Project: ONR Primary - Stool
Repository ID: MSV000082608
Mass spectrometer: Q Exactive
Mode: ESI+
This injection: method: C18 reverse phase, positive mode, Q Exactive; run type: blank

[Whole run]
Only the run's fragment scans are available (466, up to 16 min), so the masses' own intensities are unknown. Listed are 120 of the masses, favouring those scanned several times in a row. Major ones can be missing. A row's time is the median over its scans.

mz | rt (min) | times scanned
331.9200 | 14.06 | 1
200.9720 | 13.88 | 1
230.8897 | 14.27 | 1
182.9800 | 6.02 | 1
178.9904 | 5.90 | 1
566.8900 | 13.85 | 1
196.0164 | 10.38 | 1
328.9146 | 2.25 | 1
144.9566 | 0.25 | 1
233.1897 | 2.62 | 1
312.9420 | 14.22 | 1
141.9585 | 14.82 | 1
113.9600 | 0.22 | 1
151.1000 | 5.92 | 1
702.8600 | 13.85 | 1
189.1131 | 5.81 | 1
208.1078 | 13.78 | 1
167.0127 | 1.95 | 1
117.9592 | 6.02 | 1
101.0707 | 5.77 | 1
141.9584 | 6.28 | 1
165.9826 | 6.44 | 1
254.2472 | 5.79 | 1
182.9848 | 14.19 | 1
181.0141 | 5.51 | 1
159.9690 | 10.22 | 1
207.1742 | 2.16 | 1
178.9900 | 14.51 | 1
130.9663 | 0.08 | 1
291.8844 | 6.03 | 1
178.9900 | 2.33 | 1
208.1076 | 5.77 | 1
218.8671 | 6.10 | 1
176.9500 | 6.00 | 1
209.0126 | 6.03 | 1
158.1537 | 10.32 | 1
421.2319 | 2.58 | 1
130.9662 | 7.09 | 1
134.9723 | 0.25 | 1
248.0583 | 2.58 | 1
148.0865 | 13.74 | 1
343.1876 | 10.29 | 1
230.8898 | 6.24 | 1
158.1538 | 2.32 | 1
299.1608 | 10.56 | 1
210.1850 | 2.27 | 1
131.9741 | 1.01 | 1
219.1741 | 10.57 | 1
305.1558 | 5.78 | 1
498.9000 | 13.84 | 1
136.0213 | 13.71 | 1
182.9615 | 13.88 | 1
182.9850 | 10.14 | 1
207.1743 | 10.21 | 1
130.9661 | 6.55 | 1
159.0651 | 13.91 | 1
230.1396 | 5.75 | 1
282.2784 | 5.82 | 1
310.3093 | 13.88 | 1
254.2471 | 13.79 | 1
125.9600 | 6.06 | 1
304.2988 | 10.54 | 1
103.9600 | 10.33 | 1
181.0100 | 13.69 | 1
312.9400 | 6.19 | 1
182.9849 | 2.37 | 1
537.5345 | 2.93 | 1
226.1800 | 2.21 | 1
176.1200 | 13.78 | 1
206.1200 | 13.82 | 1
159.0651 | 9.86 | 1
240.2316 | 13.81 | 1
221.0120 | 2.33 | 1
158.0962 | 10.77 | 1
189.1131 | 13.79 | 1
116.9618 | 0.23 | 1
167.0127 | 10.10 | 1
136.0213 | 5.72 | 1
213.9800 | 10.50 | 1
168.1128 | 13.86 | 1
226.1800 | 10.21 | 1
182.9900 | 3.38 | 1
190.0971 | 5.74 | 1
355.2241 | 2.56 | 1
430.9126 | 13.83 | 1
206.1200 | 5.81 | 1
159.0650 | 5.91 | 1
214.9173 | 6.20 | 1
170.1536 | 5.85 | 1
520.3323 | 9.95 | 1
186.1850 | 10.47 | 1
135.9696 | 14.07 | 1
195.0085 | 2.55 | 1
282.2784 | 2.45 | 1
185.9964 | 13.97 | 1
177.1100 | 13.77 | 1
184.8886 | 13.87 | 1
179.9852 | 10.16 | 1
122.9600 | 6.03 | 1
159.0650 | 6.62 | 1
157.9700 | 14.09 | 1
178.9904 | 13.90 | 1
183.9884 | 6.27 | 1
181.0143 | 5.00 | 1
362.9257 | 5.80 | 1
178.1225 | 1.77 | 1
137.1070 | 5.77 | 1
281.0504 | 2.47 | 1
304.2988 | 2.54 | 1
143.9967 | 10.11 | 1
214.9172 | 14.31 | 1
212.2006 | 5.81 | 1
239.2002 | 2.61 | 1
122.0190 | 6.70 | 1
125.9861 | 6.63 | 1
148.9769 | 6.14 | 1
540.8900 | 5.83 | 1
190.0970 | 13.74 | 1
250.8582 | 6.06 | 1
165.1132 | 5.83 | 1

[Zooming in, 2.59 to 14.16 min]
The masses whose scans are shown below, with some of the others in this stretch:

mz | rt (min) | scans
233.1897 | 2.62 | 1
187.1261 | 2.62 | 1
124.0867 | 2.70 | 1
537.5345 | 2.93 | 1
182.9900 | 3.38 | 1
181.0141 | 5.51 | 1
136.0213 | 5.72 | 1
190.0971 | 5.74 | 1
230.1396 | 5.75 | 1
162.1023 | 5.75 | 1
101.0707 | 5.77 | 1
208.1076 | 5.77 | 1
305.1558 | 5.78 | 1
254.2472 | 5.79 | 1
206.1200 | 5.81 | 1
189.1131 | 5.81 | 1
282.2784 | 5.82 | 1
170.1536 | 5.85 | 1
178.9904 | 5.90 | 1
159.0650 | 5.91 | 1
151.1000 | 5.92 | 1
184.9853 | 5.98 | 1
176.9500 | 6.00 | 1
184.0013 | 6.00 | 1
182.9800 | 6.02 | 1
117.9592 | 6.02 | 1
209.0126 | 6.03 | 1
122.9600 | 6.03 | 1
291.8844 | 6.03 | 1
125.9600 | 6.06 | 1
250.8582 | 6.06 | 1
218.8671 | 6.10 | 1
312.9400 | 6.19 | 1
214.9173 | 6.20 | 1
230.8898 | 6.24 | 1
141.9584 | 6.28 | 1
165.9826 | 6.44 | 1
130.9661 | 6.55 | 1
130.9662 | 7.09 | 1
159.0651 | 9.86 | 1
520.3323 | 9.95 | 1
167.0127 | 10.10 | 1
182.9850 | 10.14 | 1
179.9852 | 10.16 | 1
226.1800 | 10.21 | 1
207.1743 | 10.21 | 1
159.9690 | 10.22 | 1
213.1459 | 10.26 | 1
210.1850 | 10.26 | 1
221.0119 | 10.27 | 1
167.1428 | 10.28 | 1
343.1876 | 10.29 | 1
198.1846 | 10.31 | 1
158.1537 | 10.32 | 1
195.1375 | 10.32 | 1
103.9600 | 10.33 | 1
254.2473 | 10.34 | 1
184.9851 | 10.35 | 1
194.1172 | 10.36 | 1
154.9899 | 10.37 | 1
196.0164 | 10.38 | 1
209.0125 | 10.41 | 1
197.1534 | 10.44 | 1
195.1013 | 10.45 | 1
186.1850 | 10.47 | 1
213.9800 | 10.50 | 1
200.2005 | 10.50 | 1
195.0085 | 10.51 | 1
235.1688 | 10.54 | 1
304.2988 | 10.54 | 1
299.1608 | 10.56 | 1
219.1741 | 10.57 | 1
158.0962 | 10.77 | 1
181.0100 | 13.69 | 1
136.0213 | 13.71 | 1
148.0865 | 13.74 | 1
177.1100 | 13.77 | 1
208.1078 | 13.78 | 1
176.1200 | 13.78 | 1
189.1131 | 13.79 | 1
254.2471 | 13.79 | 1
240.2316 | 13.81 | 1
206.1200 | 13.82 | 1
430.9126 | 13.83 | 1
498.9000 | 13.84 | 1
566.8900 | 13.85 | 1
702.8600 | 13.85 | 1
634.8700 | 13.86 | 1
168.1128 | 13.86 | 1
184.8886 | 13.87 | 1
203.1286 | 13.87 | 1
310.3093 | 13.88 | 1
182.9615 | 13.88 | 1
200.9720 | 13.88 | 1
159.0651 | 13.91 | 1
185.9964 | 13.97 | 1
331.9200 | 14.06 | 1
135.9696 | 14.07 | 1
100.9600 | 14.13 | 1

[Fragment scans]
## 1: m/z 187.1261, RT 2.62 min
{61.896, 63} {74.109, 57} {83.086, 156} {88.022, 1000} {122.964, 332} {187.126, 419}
Tentatively 3-cyclohexyl-1,1-dimethylthiourea, CN(C)C(=S)NC1CCCCC1 or a related isomer (C9H18N2S, [M+H]+).
Peaks: 83.086: C6H11+ loss of C3H8N2S; 88.022: C3H6NS+ loss of C6H13N; 187.126: C9H19N2S+ precursor
Candidates for C9H18N2S [M+H]+, with the chance of each: 0.44 3-cyclohexyl-1,1-dimethylthiourea, CN(C)C(=S)NC1CCCCC1; 0.56 something else

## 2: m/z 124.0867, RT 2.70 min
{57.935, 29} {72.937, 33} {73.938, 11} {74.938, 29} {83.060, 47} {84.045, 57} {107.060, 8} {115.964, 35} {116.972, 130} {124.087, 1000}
Ion formula probably C6H10N3+.

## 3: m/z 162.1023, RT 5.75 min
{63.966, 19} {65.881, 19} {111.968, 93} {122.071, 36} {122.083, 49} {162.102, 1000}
Ion formula probably C9H12N3+.

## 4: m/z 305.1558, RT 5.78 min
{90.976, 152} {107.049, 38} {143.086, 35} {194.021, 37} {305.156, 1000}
The ion is C12H26NaO7+. Another ion of the same compound would help confirm this.

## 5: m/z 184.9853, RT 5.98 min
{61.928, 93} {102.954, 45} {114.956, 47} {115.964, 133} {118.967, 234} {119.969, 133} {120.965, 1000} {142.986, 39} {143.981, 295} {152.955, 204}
Likely inorganic or metal-containing ion.

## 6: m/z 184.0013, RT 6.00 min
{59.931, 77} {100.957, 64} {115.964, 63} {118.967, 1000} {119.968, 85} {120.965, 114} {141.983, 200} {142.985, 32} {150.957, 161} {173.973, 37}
Likely inorganic or metal-containing ion.

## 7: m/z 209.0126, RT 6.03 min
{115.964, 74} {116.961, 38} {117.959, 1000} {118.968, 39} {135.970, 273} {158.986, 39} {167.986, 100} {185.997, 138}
Likely inorganic or metal-containing ion.

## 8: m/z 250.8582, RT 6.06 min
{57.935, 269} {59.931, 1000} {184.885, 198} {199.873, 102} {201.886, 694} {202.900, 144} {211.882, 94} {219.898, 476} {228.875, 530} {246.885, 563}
Likely inorganic or metal-containing ion.

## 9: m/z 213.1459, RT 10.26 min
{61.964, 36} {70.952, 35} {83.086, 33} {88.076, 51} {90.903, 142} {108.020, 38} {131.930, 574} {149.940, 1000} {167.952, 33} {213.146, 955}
Likely inorganic or metal-containing ion.

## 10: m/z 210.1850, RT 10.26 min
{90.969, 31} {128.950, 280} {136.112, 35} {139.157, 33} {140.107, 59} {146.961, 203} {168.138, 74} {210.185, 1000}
Likely inorganic or metal-containing ion. A better scan would help confirm this.

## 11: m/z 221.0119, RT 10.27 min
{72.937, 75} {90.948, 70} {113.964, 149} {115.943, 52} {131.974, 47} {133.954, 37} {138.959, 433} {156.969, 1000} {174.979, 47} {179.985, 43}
Likely inorganic or metal-containing ion.

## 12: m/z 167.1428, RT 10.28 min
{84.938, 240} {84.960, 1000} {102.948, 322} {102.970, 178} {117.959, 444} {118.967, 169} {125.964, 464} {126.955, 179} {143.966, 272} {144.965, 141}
Likely inorganic or metal-containing ion.

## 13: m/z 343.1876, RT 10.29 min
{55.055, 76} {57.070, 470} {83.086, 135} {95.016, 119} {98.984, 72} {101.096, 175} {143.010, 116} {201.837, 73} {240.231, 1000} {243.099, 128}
Ion formula probably C14H32O7P+.

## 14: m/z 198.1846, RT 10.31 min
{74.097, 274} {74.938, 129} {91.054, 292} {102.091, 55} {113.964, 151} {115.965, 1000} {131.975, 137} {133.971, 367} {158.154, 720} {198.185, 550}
Ion formula probably C12H24NO+. The call may need more than this one scan.

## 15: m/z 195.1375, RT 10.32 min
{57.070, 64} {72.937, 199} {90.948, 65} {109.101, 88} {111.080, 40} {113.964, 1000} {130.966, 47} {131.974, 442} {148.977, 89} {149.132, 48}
Ion C12H19O2+, likely [M+H]+ of C12H18O2; structure open. Some main peaks are unassigned, so the spectrum may be mixed.

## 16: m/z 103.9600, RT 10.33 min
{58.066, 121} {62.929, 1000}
Likely inorganic or metal-containing ion.

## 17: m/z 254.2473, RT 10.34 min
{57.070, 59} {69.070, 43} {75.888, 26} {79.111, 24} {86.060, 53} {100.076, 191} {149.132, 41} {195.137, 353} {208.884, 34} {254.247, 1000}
Ion C16H32NO+, likely [M+H]+ of C16H31NO; structure open.

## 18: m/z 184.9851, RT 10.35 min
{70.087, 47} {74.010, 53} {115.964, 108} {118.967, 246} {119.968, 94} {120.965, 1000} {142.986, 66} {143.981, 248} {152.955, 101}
Likely inorganic or metal-containing ion.

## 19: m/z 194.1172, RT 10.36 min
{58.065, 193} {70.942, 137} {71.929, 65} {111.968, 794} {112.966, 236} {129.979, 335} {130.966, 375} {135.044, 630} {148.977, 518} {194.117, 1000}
Ion C11H16NO2+, likely [M]+ of C11H16NO2; structure open. Some main peaks are unassigned, so the spectrum may be mixed.

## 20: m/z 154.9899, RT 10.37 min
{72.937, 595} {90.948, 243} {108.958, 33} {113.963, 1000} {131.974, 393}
Likely inorganic or metal-containing ion.

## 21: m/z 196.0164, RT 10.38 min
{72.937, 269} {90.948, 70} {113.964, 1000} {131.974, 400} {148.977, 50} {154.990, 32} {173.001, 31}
Likely inorganic or metal-containing ion.

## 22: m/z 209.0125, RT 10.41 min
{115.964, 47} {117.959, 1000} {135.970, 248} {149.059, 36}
Likely inorganic or metal-containing ion.

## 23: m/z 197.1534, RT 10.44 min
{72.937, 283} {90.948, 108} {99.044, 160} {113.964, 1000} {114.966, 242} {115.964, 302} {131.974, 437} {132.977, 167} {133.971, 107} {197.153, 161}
Likely inorganic or metal-containing ion.

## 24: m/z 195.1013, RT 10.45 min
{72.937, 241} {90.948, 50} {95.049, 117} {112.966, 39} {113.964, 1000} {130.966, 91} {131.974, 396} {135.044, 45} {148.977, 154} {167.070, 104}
Ion formula probably C11H15O3+. Some main peaks are unassigned, so the spectrum may be mixed.

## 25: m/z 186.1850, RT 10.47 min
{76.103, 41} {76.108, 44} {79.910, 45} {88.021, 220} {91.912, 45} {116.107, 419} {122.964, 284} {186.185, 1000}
Ion C11H24NO+, likely [M+H]+ of C11H23NO; structure open.

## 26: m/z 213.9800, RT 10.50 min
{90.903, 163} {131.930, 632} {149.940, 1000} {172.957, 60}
Likely inorganic or metal-containing ion.

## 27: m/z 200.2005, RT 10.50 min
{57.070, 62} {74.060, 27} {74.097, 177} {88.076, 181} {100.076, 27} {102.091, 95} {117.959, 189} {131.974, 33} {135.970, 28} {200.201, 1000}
Ion C12H26NO+, likely [M+H]+ of C12H25NO; structure open. Class: Fatty Acyls.
Peaks: 57.070: C4H9+ loss of C8H17NO; 74.060: C3H8NO+ loss of C9H18; 74.097: C4H12N+ loss of C8H14O; 88.076: C4H10NO+ loss of C8H16; 100.076: C5H10NO+ loss of C7H16; 102.091: C5H12NO+ loss of C7H14; 200.201: C12H26NO+ precursor
Candidates for C12H25NO [M+H]+, with the chance of each: 0.09 N,N-diethyloctanamide, CCCCCCCC(=O)N(CC)CC; 0.07 Dodecanamide, CCCCCCCCCCCC(N)=O; 0.84 something else

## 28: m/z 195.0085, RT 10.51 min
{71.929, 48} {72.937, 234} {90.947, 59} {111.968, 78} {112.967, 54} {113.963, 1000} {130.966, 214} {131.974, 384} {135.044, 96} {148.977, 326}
Likely inorganic or metal-containing ion.

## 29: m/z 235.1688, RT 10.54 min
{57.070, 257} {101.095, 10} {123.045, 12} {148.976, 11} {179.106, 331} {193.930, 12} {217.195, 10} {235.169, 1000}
Tentatively 3,5-Ditert-butyl-4-hydroxybenzaldehyde, CC(C)(C)c1cc(C=O)cc(C(C)(C)C)c1O or a related isomer (C15H22O2, [M+H]+).
Peaks: 57.070: C4H9+ loss of C11H14O2; 179.106: C11H15O2+ loss of C4H8; 235.169: C15H23O2+ precursor
Candidates for C15H22O2 [M+H]+, with the chance of each: 0.46 3,5-Ditert-butyl-4-hydroxybenzaldehyde, CC(C)(C)c1cc(C=O)cc(C(C)(C)C)c1O; 0.06 3,5-Di-tert-butylsalicylaldehyde, CC(C)(C)c1cc(C=O)c(O)c(C(C)(C)C)c1; 0.48 something else

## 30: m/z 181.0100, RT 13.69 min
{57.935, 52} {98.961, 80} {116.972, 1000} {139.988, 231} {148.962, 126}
Likely inorganic or metal-containing ion.

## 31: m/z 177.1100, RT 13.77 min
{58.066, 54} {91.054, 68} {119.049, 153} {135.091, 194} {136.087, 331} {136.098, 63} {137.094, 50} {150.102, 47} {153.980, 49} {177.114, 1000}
No confident match or formula.

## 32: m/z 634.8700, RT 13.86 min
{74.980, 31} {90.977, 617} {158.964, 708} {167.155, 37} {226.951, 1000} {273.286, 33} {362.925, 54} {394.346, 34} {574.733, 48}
Likely inorganic or metal-containing ion.

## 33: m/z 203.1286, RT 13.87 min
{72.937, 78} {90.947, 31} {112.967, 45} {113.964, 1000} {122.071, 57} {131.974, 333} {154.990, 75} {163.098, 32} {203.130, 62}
Ion formula probably C11H15N4+. A better scan would help confirm this. Some main peaks are unassigned, so the spectrum may be mixed.

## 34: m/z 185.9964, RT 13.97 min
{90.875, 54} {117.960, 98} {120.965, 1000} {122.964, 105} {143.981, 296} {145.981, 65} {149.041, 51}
Likely inorganic or metal-containing ion.

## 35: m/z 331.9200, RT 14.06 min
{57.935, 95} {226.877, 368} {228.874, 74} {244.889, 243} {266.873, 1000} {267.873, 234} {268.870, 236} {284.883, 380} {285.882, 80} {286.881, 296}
Likely inorganic or metal-containing ion.

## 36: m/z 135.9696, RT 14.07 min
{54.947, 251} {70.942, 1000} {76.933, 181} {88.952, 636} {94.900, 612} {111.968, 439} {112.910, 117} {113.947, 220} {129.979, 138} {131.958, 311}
Likely inorganic or metal-containing ion.

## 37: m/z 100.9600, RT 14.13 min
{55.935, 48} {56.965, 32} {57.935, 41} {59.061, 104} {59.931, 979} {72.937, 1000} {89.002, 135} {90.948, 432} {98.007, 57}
Likely inorganic or metal-containing ion.

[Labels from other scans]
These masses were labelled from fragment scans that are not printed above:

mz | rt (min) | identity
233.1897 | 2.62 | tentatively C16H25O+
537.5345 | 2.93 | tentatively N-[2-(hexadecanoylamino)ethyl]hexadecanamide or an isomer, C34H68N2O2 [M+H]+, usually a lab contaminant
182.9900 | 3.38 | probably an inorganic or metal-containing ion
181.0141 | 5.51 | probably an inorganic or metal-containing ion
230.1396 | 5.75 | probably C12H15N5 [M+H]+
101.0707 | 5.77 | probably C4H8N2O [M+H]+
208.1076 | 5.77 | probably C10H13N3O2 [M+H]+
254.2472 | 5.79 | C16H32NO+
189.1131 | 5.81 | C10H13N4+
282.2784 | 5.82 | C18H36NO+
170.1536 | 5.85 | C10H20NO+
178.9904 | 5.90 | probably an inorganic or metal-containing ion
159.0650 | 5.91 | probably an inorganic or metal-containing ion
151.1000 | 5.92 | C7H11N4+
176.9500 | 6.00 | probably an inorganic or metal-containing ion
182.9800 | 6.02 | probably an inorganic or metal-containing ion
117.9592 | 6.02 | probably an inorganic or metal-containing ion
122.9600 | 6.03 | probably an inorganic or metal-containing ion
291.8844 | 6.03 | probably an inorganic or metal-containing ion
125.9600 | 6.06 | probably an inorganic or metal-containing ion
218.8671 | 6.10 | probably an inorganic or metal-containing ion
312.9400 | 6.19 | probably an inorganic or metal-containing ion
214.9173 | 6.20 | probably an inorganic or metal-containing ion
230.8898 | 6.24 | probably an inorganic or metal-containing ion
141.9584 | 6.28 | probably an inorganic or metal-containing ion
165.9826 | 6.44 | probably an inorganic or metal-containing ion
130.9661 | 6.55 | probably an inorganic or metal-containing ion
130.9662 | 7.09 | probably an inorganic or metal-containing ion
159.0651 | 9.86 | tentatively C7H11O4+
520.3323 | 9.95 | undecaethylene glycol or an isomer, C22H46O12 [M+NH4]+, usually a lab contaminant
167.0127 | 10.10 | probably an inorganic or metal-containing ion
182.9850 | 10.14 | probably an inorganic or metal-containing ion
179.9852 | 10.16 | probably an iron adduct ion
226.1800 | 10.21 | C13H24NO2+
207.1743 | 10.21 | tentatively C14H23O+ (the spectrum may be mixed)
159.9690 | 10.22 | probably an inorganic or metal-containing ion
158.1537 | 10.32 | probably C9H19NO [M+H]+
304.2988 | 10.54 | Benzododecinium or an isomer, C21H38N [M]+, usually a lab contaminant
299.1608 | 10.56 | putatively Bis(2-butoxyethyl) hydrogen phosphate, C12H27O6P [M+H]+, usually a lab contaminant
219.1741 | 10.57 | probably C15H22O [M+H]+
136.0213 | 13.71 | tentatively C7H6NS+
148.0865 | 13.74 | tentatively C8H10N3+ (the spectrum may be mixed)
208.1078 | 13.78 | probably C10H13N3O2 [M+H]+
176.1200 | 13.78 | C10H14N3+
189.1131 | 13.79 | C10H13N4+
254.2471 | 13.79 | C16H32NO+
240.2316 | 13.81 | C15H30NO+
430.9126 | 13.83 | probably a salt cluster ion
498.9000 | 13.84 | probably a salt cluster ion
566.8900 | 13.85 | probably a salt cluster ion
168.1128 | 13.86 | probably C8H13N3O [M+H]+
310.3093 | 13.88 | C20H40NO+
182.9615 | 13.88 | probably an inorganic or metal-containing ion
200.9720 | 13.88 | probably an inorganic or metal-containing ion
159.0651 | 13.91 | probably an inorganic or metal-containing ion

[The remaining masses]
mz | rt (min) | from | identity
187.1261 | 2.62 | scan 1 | tentatively 3-cyclohexyl-1,1-dimethylthiourea or an isomer, C9H18N2S [M+H]+
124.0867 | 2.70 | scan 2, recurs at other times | tentatively C6H10N3+ (perhaps background, or a peak's tail)
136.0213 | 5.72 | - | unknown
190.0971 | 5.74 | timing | probably [M+H-H2O]+ of the molecule that gives 208.1076 (C10H13N3O2)
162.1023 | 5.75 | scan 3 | tentatively C9H12N3+
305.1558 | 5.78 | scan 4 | probably C12H26NaO7+
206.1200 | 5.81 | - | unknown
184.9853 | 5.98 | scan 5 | probably an inorganic or metal-containing ion
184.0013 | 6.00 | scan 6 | probably an inorganic or metal-containing ion
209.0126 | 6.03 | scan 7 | probably an inorganic or metal-containing ion
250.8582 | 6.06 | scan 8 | probably an inorganic or metal-containing ion
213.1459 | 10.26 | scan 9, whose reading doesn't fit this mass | unknown
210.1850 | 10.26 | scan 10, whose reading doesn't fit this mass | unknown
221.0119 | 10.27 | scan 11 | probably an inorganic or metal-containing ion
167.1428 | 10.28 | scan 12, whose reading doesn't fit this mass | unknown
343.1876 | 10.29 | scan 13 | tentatively C14H32O7P+
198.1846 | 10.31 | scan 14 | tentatively C12H24NO+
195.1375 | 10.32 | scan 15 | probably C12H18O2 [M+H]+ (the spectrum may be mixed)
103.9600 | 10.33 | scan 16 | probably an inorganic or metal-containing ion
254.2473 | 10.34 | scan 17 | probably C16H31NO [M+H]+
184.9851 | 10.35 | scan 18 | probably an inorganic or metal-containing ion
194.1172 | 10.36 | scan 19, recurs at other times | probably C11H16NO2 [M]+ (the spectrum may be mixed) (perhaps background, or a peak's tail)
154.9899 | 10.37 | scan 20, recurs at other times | probably an inorganic or metal-containing ion (perhaps background, or a peak's tail)
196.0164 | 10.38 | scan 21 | probably an inorganic or metal-containing ion
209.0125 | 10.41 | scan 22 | probably an inorganic or metal-containing ion
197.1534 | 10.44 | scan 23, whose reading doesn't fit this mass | unknown
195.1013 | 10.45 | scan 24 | tentatively C11H15O3+ (the spectrum may be mixed)
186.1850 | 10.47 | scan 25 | probably C11H23NO [M+H]+
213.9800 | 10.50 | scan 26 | probably an inorganic or metal-containing ion
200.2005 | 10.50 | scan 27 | probably C12H25NO [M+H]+
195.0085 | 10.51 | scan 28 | probably an inorganic or metal-containing ion
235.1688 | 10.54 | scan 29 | tentatively 3,5-Ditert-butyl-4-hydroxybenzaldehyde or an isomer, C15H22O2 [M+H]+, usually a lab contaminant
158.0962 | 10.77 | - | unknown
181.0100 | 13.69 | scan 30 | probably an inorganic or metal-containing ion
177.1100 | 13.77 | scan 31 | unknown
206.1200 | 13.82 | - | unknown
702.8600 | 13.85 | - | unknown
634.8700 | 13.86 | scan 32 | probably an inorganic or metal-containing ion
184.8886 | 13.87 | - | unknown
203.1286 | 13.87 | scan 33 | tentatively C11H15N4+ (the spectrum may be mixed)
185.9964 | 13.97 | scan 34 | probably an inorganic or metal-containing ion
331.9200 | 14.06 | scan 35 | probably an inorganic or metal-containing ion
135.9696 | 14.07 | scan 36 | probably an inorganic or metal-containing ion
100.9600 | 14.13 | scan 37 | probably an inorganic or metal-containing ion

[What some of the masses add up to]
- At 5.77 min, 2 masses probably come from one molecule, C10H13N3O2: 208.1076 [M+H]+ and 190.0971 [M+H-H2O]+.